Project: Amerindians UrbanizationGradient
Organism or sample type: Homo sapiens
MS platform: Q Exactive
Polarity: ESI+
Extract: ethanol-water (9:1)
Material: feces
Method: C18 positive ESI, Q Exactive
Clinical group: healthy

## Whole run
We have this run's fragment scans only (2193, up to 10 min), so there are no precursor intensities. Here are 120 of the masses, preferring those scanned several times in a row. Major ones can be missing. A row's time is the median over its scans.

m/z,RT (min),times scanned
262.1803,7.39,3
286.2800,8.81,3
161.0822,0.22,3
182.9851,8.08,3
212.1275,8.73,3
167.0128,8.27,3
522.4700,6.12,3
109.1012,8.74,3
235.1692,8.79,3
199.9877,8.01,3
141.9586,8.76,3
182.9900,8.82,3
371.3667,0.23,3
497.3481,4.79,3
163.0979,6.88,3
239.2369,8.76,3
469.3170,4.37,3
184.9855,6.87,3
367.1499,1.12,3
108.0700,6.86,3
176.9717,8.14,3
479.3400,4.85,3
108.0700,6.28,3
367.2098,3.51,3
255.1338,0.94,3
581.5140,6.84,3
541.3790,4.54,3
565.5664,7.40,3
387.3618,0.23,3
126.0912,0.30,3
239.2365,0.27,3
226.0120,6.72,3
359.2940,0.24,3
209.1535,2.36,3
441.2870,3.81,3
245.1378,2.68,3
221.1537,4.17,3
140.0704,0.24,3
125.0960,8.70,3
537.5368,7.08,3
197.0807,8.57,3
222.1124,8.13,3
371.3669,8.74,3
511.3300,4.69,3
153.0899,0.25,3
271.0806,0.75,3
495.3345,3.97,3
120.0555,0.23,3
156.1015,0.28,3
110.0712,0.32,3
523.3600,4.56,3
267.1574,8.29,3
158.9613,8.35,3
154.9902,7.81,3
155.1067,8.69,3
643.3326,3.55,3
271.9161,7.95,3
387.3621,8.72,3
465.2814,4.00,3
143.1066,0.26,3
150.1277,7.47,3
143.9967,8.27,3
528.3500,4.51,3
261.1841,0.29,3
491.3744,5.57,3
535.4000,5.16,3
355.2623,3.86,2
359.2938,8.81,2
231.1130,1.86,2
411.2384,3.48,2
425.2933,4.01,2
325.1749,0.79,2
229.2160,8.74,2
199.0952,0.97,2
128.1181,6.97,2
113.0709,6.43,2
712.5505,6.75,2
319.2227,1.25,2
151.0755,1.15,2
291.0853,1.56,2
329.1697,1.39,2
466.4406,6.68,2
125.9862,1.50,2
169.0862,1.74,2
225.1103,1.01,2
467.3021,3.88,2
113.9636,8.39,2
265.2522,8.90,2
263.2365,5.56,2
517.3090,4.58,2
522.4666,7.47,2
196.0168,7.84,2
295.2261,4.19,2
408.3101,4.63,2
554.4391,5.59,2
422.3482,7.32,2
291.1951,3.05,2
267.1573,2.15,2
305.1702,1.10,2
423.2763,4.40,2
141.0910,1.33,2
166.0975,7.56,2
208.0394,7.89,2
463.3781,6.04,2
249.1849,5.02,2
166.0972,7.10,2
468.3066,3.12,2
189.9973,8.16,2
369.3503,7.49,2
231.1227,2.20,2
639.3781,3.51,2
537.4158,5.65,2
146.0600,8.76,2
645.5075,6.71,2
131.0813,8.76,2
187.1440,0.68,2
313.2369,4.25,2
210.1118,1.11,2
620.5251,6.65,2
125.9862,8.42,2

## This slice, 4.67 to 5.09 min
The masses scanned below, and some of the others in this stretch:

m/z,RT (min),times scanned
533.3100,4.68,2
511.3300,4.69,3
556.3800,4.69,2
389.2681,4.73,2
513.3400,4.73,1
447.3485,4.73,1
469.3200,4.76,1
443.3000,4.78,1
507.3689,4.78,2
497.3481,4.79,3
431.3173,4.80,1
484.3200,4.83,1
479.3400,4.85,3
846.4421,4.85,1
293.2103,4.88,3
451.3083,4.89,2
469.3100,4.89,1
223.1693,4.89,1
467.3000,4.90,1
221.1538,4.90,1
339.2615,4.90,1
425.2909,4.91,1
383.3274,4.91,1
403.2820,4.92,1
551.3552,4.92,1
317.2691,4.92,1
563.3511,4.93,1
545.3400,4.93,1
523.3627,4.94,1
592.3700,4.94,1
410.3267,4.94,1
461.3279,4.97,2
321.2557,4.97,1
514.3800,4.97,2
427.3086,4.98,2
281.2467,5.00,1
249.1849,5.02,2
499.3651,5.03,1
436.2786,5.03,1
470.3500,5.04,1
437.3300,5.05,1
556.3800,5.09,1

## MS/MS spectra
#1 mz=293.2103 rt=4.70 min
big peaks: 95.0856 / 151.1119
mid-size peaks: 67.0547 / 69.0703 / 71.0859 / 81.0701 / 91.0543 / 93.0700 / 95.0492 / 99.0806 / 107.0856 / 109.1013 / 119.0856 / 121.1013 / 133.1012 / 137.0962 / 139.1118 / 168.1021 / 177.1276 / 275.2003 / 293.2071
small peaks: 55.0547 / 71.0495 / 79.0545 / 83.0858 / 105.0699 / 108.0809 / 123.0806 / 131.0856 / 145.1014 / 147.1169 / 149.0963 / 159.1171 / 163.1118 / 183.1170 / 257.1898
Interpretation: Assigned ions: 275.2003 C18H27O2+, 151.1119 C10H15O+, 137.0962 C9H13O+, 109.1013 C8H13+, 95.0856 C7H11+, 93.0700 C7H9+. The ion is C18H29O3+. Likely class: Fatty Acyls.

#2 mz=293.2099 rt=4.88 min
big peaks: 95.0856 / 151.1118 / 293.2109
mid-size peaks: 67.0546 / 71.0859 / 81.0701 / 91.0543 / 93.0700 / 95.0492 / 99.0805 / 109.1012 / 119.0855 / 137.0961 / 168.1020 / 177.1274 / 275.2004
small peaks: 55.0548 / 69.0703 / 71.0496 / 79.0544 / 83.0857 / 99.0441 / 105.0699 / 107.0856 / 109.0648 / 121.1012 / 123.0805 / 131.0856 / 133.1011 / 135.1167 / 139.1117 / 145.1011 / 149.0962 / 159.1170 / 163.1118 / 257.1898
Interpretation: Assigned ions: 151.1118 C10H15O+, 95.0856 C7H11+. The ion is C18H29O3+. Likely class: Fatty Acyls.

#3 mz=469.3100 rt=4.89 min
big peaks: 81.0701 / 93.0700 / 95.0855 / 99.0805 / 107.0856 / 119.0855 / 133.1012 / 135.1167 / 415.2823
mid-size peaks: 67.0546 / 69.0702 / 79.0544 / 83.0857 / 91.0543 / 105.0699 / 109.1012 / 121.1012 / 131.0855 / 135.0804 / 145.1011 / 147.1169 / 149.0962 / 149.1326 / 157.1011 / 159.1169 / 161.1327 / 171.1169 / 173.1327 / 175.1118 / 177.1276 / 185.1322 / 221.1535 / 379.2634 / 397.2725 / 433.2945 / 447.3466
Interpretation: Ion formula probably C22H47NO7P+. What was isolated is the M+1 isotope of that ion.

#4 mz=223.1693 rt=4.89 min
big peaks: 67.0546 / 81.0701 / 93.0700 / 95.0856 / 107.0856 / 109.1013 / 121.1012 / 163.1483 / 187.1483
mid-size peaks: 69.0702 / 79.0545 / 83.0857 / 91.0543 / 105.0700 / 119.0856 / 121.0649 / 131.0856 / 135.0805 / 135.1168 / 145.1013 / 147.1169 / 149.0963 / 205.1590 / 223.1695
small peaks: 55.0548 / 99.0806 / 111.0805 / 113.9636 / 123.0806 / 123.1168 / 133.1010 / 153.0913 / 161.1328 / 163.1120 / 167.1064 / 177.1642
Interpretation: Fragment formulas: 163.1483 C12H19+, 93.0700 C7H9+. The ion is C14H23O2+.

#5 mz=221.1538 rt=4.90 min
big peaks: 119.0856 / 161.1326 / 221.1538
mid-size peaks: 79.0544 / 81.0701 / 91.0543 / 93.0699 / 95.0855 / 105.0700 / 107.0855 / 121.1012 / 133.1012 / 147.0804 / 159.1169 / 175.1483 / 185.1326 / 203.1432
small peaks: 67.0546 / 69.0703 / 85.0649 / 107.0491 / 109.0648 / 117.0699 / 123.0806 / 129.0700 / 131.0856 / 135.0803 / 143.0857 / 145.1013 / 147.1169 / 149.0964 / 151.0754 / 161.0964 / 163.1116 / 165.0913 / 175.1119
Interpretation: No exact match. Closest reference: Walleminone, C=C1CC(O)C(O)C(C)C(=O)CC2C1CC2(C)C ([M+H-H2O]+ 235.1693), shifted by -14.0157 (-CH2). Ion formula C14H21O2+.

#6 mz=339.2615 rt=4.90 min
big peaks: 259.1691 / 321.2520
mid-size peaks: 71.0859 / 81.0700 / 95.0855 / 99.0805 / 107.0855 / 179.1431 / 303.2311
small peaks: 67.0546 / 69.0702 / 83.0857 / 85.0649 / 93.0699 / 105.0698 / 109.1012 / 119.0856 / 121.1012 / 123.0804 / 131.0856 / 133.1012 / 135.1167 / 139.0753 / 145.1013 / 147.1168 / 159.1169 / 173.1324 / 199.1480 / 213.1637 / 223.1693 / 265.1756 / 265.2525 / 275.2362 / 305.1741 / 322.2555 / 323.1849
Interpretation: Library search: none. Tentative formulas, best first: C19H35N2O3+, score 0.56. If right, neutral C19H34N2O3, [M+H]+. Assuming C19H35N2O3+: assigned ions: 321.2520 C19H33N2O2+, 179.1431 C12H19O+, 107.0855 C8H11+, 99.0805 C6H11O+, 95.0855 C7H11+, 81.0700 C6H9+. Mass differences fit H2O to 321.2520.

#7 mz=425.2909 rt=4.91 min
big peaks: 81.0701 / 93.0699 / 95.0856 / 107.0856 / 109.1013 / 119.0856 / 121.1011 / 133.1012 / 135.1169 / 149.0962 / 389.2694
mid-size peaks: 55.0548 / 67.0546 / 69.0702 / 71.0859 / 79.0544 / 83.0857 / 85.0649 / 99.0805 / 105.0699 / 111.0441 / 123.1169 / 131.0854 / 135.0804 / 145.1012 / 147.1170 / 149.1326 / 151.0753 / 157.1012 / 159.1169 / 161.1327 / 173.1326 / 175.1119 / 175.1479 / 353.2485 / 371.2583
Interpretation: Assigned product ions: 95.0856 C7H11+, 81.0701 C6H9+. Ion C24H41O6+, likely [M+H]+ of C24H40O6; structure open.
Possible structures for C24H40O6 [M+H]+ (probability): 23% muqubilone, CC(=O)CCCC(C)(C)C(=O)CCC(C)=CCCC1(C)CCC(C(C)C(=O)O)OO1; 4% CCC1C(CCCCCCC2(C)CC(C)(CC(=O)O)OO2)C2C(O)C(O)C=C(C)C12; 73% something else

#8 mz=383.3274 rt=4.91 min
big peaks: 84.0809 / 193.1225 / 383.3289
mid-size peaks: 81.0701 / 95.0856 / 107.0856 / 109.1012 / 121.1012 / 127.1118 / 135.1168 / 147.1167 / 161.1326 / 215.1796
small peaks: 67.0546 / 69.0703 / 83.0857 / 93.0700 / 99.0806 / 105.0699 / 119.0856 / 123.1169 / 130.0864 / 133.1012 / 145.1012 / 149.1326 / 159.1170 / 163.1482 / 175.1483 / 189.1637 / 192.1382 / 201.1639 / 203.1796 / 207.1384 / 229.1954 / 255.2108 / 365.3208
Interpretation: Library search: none. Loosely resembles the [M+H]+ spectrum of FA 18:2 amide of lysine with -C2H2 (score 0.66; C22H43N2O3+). Tentative formulas, best first: C22H43N2O3+, score 0.90. Assuming C22H43N2O3+: peaks explained: 193.1225 C12H17O2+, 109.1012 C8H13+, 84.0809 C5H10N+, 81.0701 C6H9+.

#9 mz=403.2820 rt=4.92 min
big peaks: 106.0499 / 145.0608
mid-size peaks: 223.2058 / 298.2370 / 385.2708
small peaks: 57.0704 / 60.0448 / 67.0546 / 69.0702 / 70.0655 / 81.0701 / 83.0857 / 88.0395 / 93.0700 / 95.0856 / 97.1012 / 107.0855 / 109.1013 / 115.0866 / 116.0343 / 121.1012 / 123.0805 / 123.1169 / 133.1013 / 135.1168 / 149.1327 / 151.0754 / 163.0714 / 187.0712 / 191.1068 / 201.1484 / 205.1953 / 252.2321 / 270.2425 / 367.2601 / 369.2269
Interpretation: Fragments: 298.2370 C17H32NO3+, 145.0608 C5H9N2O3+, 106.0499 C3H8NO3+. Ion C20H39N2O6+, likely [M+H]+ of C20H38N2O6; structure open. Likely class: Carboxylic acids and derivatives.
Possible structures for C20H38N2O6 [M+H]+ (probability): 12% CC(C)CCCCCCCCCC(O)CC(=O)NCC(=O)NC(CO)C(=O)O (in silico); 6% CCCCCCCCCCCCC(O)CC(=O)NCC(=O)NC(CO)C(=O)O (in silico); 82% something else

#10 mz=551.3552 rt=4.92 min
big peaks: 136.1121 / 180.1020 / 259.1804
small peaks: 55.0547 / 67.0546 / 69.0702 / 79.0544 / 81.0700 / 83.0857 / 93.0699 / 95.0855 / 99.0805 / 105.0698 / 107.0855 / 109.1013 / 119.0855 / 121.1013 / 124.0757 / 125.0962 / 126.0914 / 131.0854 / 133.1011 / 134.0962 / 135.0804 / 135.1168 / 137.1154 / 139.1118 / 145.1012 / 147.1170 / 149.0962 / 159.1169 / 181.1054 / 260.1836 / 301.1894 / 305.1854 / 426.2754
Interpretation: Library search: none. No formula scored well. Small ions: 136.1121 C9H14N+, 95.0855 C7H11+, 81.0700 C6H9+, 69.0702 C5H9+.

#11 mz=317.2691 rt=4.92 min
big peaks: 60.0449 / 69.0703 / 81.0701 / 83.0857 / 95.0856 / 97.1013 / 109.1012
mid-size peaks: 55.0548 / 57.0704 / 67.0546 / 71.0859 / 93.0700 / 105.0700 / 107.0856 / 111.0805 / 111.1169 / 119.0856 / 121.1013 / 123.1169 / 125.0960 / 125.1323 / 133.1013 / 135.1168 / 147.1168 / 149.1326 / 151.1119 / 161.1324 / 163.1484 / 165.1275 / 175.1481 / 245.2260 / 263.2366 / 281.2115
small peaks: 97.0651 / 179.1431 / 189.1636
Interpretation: Likely 9,10-Dihydroxystearic acid, CCCCCCCCC(O)C(O)CCCCCCCC(=O)O or a close isomer (C18H36O4, [M+H]+). Likely class: Fatty Acyls.

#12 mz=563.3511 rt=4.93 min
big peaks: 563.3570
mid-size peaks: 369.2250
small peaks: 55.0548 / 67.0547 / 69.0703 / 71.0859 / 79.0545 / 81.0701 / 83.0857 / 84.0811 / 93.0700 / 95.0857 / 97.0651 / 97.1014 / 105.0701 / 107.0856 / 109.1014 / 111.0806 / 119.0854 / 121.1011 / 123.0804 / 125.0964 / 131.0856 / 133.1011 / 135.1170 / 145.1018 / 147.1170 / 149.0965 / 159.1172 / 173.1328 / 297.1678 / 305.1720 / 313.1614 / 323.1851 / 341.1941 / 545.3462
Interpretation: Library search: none. No formula scored well. Small ions: 109.1014 C8H13+, 95.0857 C7H11+, 93.0700 C7H9+, 81.0701 C6H9+, 67.0547 C5H7+.

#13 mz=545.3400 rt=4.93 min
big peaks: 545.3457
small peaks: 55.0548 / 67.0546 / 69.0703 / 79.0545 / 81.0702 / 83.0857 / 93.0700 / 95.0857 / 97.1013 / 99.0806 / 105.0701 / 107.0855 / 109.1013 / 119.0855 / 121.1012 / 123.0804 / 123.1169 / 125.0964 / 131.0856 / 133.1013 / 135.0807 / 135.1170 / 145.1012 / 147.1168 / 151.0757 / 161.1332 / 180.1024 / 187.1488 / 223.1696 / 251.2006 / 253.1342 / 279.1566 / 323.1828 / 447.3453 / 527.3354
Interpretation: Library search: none. No formula scored well. Small ions: 109.1013 C8H13+, 95.0857 C7H11+, 93.0700 C7H9+, 81.0702 C6H9+, 67.0546 C5H7+.

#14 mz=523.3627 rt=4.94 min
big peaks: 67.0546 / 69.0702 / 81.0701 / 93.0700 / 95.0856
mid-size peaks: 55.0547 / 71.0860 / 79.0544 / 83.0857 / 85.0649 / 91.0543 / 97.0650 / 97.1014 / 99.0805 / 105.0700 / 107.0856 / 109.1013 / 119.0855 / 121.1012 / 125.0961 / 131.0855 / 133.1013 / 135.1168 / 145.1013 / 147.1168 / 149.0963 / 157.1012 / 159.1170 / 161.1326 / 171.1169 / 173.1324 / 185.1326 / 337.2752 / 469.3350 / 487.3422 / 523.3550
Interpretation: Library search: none. No formula scored well. Mass differences fit 2 H2O to 487.3422. Small ions: 95.0856 C7H11+, 93.0700 C7H9+, 81.0701 C6H9+, 69.0702 C5H9+, 67.0546 C5H7+.

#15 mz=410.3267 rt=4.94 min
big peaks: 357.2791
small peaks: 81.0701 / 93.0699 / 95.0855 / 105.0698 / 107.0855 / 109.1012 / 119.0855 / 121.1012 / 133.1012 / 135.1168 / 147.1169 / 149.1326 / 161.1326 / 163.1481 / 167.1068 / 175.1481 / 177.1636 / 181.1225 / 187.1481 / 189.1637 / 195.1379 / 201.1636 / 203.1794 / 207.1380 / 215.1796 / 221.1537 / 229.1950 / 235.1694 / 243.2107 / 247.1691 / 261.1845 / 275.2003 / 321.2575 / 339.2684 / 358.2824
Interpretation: Fragments: 357.2791 C24H37O2+, 339.2684 C24H35O+, 215.1796 C16H23+. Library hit: Deoxycholic acid; C24H40O4; [M+NH4]+; CC(CCC(=O)O)C1CCC2C3CCC4CC(O)CCC4(C)C3CC(O)C12C. The spectrum does not separate it from ChenoDeoxyCholic acid (CC(CCC(=O)O)C1CCC2C3C(O)CC4CC(O)CCC4(C)C3CCC12C). Class: Lipids and lipid-like molecules > Steroids and steroid derivatives.

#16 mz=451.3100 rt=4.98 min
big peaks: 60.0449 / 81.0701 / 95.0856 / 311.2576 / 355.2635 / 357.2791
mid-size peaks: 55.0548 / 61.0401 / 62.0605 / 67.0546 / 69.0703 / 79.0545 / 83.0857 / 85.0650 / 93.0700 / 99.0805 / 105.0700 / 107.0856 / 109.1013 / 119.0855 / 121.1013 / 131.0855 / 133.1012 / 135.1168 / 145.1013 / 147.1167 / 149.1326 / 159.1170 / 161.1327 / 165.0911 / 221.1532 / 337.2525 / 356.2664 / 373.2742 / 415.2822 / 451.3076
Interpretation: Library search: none. No formula scored well. Small ions: 107.0856 C8H11+, 95.0856 C7H11+, 93.0700 C7H9+, 81.0701 C6H9+, 60.0449 C2H6NO+.

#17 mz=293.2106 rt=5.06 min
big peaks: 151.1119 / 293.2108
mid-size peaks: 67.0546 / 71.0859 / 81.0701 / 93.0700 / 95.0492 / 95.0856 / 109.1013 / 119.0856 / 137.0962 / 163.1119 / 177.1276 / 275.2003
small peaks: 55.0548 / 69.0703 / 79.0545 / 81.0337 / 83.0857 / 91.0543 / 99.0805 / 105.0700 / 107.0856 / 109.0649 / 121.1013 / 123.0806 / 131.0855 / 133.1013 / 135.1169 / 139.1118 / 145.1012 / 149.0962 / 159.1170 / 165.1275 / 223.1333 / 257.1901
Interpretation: Assigned ions: 275.2003 C18H27O2+, 151.1119 C10H15O+, 95.0856 C7H11+, 95.0492 C6H7O+. The ion is C18H29O3+.

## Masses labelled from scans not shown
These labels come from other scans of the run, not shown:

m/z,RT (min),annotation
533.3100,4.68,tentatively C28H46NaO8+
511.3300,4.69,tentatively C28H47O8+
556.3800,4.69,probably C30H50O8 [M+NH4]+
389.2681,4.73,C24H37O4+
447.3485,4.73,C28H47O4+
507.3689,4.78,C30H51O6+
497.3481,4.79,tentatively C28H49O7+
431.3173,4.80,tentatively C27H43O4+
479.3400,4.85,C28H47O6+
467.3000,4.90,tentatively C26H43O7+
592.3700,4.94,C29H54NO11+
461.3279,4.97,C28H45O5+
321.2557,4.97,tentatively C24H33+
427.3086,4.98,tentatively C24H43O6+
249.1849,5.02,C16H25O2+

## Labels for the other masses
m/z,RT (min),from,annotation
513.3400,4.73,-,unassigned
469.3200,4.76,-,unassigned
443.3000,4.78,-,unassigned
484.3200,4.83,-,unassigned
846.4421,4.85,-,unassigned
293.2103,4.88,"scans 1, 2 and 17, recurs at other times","C18H29O3+ (perhaps background, or a peak's tail)"
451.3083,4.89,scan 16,unassigned
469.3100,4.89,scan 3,perhaps an isotope peak of C22H47NO7P+
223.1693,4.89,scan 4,C14H23O2+
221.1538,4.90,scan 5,C14H21O2+
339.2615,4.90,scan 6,unassigned
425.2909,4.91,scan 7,probably C24H40O6 [M+H]+
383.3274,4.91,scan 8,unassigned
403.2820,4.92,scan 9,probably C20H38N2O6 [M+H]+
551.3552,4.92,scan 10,unassigned
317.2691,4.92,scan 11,"likely 9,10-Dihydroxystearic acid or an isomer, C18H36O4 [M+H]+"
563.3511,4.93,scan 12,unassigned
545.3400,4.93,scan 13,unassigned
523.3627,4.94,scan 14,unassigned
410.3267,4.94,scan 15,"putatively Deoxycholic acid or an isomer, C24H40O4 [M+NH4]+"
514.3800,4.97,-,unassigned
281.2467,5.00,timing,"probably [M+H-2H2O]+ of the molecule that gives 317.2691 (likely 9,10-Dihydroxystearic acid or an isomer)"
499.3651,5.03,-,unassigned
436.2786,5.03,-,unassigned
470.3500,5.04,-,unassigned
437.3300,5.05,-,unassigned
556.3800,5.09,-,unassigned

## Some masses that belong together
- At 4.92 min, 2 masses probably come from one molecule, likely 9,10-Dihydroxystearic acid or an isomer (C18H36O4): 317.2691 [M+H]+ and 281.2467 [M+H-2H2O]+.